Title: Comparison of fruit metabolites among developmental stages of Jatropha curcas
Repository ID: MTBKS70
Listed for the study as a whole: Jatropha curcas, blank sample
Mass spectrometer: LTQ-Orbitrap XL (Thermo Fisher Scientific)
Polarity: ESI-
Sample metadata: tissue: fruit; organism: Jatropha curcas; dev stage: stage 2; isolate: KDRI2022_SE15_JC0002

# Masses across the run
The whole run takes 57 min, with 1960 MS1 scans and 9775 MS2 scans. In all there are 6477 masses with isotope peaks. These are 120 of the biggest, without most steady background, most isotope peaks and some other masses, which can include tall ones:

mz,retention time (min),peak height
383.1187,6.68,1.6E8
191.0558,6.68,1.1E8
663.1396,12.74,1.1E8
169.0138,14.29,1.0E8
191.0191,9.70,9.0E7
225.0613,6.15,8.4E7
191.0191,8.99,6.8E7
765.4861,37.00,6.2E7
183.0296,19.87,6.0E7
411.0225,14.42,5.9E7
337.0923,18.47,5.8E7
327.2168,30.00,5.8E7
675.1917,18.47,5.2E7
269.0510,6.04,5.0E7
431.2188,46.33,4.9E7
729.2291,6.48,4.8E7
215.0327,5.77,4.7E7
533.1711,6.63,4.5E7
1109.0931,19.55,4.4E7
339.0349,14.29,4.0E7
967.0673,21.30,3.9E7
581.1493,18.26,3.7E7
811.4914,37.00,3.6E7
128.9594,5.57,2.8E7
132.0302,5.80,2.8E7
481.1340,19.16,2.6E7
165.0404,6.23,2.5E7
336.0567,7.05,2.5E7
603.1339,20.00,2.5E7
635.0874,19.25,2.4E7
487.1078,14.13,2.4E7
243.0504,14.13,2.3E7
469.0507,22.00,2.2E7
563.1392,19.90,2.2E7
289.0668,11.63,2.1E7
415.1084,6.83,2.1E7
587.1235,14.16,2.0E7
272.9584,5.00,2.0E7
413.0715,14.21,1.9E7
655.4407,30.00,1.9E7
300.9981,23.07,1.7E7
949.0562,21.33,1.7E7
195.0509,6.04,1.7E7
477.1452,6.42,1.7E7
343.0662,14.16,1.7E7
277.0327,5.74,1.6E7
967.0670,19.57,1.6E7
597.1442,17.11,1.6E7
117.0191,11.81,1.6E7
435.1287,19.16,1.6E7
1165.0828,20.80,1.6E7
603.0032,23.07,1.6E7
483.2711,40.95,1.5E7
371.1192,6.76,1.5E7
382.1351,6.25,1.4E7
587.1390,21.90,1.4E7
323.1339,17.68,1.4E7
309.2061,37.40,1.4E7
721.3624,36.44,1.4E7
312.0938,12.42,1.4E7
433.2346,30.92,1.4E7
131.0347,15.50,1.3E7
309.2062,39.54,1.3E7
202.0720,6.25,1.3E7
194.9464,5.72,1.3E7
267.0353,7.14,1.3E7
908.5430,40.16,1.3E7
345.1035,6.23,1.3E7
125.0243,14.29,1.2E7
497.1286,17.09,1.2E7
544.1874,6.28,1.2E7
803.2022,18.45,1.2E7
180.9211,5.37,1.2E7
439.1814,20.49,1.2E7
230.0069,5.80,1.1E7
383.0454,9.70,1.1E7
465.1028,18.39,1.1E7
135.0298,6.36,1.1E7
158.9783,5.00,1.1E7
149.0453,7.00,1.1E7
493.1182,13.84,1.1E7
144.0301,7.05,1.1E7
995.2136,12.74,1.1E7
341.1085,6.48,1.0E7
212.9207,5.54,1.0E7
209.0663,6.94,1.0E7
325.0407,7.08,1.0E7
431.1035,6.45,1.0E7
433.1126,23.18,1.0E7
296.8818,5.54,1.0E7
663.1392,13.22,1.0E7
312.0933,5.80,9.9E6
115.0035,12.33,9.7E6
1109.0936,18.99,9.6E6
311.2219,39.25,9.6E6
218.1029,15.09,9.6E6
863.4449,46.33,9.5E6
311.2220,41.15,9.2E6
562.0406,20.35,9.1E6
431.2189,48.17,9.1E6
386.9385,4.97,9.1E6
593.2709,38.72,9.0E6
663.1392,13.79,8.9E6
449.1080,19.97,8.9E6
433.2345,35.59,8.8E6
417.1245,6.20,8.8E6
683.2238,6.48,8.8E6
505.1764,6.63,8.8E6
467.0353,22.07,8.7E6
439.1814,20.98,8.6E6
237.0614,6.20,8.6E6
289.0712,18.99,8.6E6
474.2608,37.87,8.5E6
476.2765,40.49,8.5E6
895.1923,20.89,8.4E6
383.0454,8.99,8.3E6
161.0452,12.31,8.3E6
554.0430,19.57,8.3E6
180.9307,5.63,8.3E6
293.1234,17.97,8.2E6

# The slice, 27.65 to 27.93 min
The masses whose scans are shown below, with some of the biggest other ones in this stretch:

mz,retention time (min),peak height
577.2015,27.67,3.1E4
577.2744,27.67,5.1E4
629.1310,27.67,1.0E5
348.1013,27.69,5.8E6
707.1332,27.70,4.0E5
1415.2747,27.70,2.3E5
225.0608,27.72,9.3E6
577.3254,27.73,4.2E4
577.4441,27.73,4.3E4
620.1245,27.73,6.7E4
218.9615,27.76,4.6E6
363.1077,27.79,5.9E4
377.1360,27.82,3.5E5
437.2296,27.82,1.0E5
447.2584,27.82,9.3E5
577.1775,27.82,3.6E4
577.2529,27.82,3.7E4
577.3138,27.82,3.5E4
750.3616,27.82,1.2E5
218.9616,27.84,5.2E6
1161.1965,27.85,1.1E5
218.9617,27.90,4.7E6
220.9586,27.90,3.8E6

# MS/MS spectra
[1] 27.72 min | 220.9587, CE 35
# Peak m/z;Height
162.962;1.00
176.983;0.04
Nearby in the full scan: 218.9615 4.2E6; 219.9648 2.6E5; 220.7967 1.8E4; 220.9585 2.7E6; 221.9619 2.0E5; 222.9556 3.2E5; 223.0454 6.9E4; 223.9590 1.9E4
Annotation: Ion formula C8H5Cl2O3-; adduct and structure open. The selected precursor is its M+2 isotope peak.

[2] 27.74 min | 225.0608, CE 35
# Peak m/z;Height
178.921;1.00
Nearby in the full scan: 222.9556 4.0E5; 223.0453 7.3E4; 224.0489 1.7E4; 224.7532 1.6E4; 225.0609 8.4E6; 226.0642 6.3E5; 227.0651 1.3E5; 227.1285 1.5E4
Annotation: Ion formula probably C7H13O8-. Another ion of the same compound would help confirm this. Some main peaks are unassigned, so the spectrum may be mixed.

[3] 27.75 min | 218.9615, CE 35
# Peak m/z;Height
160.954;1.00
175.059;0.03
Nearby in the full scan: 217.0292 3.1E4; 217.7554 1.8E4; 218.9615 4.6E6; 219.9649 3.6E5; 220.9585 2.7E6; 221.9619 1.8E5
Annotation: [M-H]- of C8H6Cl2O3, probably 2,4-Dichlorophenoxyacetic acid, O=C(O)COc1ccc(Cl)cc1Cl. Some main peaks are unassigned, so the spectrum may be mixed.

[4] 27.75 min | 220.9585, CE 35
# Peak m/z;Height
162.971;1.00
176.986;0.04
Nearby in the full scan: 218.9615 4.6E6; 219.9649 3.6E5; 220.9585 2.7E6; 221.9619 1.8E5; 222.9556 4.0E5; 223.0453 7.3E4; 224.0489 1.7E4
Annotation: Tentatively 2,4-Dichlorophenoxyacetic acid, O=C(O)COc1ccc(Cl)cc1Cl (C8H6Cl2O3, [M-H]-). The selected precursor is its M+2 isotope peak.

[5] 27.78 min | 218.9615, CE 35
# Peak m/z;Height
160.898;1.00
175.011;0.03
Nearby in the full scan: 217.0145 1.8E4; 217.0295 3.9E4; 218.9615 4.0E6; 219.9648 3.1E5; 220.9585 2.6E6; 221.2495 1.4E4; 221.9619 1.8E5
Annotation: Ion formula probably C8H5Cl2O3-. This scan alone may not settle the call. Some main peaks are unassigned, so the spectrum may be mixed.

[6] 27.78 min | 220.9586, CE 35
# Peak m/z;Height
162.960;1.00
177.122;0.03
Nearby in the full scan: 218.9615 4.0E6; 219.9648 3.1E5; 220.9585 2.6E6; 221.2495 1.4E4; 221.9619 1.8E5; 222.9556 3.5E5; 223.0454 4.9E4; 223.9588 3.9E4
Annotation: Ion formula C8H5Cl2O3-; adduct and structure open. The selected precursor is its M+2 isotope peak.

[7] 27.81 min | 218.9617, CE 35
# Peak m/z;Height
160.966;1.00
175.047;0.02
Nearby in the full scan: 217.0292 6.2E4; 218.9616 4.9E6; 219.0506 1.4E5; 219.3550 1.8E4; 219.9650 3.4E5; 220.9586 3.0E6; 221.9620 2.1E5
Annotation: Ion formula probably C8H5Cl2O3-. Some main peaks are unassigned, so the spectrum may be mixed.

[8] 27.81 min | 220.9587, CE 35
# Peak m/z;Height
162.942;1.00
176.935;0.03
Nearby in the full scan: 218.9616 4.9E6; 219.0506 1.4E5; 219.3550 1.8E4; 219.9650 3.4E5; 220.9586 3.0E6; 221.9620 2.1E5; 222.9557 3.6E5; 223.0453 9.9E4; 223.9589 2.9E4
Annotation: Ion formula probably C8H5Cl2O3-. The selected precursor is its M+2 isotope peak.

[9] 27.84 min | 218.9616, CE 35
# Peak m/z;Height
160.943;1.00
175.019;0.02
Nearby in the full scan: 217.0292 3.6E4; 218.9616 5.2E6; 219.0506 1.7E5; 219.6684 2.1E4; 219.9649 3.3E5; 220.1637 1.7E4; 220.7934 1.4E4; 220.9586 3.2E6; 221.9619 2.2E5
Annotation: Ion formula probably C8H5Cl2O3-. This scan alone may not settle the call. Some main peaks are unassigned, so the spectrum may be mixed.

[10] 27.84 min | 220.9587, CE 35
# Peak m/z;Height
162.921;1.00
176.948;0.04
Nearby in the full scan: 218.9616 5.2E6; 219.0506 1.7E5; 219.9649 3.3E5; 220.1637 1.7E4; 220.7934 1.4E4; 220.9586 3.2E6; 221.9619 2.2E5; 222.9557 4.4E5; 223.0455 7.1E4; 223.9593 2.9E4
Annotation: Ion formula probably C8H5Cl2O3-. The selected precursor is its M+2 isotope peak.

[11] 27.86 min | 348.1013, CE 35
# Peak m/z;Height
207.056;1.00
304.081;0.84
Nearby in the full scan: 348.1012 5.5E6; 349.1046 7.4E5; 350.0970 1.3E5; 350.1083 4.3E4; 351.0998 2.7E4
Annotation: Tentatively Ampicillin, CC1(C)SC2C(NC(=O)C(N)c3ccccc3)C(=O)N2C1C(=O)O or a related isomer (C16H19N3O4S, [M-H]-).
Chance of each structure for C16H19N3O4S [M-H]-:
Ampicillin, CC1(C)SC2C(NC(=O)C(N)c3ccccc3)C(=O)N2C1C(=O)O (49%)
Penicillin T, CC1(C)SC2C(NC(=O)Cc3ccc(N)cc3)C(=O)N2C1C(=O)O (5%)
not listed (46%)
Assigned peaks:
207.056 C13H7N2O-

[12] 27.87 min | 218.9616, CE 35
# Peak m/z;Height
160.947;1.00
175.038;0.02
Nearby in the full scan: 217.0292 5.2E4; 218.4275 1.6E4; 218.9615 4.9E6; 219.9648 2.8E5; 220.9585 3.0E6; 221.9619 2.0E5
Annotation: Ion formula C8H5Cl2O3-; adduct and structure open. This scan alone may not settle the call. Some main peaks are unassigned, so the spectrum may be mixed.

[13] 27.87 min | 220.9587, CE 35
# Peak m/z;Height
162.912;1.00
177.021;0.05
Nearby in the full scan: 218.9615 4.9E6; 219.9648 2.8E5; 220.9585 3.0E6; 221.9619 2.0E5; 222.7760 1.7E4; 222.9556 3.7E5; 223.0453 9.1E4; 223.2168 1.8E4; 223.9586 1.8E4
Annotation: Ion formula C8H5Cl2O3-; adduct and structure open. The selected precursor is its M+2 isotope peak.

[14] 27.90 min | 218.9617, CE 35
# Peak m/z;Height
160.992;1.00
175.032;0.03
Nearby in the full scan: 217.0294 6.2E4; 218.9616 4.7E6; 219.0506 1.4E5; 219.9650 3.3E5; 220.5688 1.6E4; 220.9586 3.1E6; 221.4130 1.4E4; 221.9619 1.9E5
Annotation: Ion formula C8H5Cl2O3-; adduct and structure open. This scan alone may not settle the call. Some main peaks are unassigned, so the spectrum may be mixed.

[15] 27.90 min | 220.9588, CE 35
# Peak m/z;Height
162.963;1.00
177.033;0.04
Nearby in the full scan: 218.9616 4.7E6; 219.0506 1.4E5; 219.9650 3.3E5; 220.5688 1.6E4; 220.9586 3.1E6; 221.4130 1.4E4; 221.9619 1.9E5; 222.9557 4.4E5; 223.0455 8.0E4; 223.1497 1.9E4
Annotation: Ion formula C8H5Cl2O3-; adduct and structure open. The selected precursor is its M+2 isotope peak.

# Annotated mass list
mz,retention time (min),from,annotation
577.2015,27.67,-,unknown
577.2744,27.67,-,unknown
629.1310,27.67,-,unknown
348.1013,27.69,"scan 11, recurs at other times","tentatively Ampicillin or an isomer, C16H19N3O4S [M-H]- (perhaps background, or a peak's tail)"
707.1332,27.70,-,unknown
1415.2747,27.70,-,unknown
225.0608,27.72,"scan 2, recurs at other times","tentatively C7H13O8- (the spectrum may be mixed) (perhaps background, or a peak's tail)"
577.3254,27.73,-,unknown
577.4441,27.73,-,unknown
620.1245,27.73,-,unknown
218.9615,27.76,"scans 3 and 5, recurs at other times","likely 2,4-Dichlorophenoxyacetic acid, C8H6Cl2O3 [M-H]- (the spectrum may be mixed) (perhaps background, or a peak's tail)"
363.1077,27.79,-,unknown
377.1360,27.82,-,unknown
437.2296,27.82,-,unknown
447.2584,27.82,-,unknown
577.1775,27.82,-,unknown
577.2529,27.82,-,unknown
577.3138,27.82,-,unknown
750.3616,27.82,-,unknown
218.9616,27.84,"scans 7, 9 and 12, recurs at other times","tentatively C8H5Cl2O3- (the spectrum may be mixed) (perhaps background, or a peak's tail)"
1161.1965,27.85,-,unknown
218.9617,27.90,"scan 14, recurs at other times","probably C8H5Cl2O3- (the spectrum may be mixed) (perhaps background, or a peak's tail)"
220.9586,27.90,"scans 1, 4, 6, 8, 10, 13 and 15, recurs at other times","perhaps an isotope peak of C8H5Cl2O3- (perhaps background, or a peak's tail)"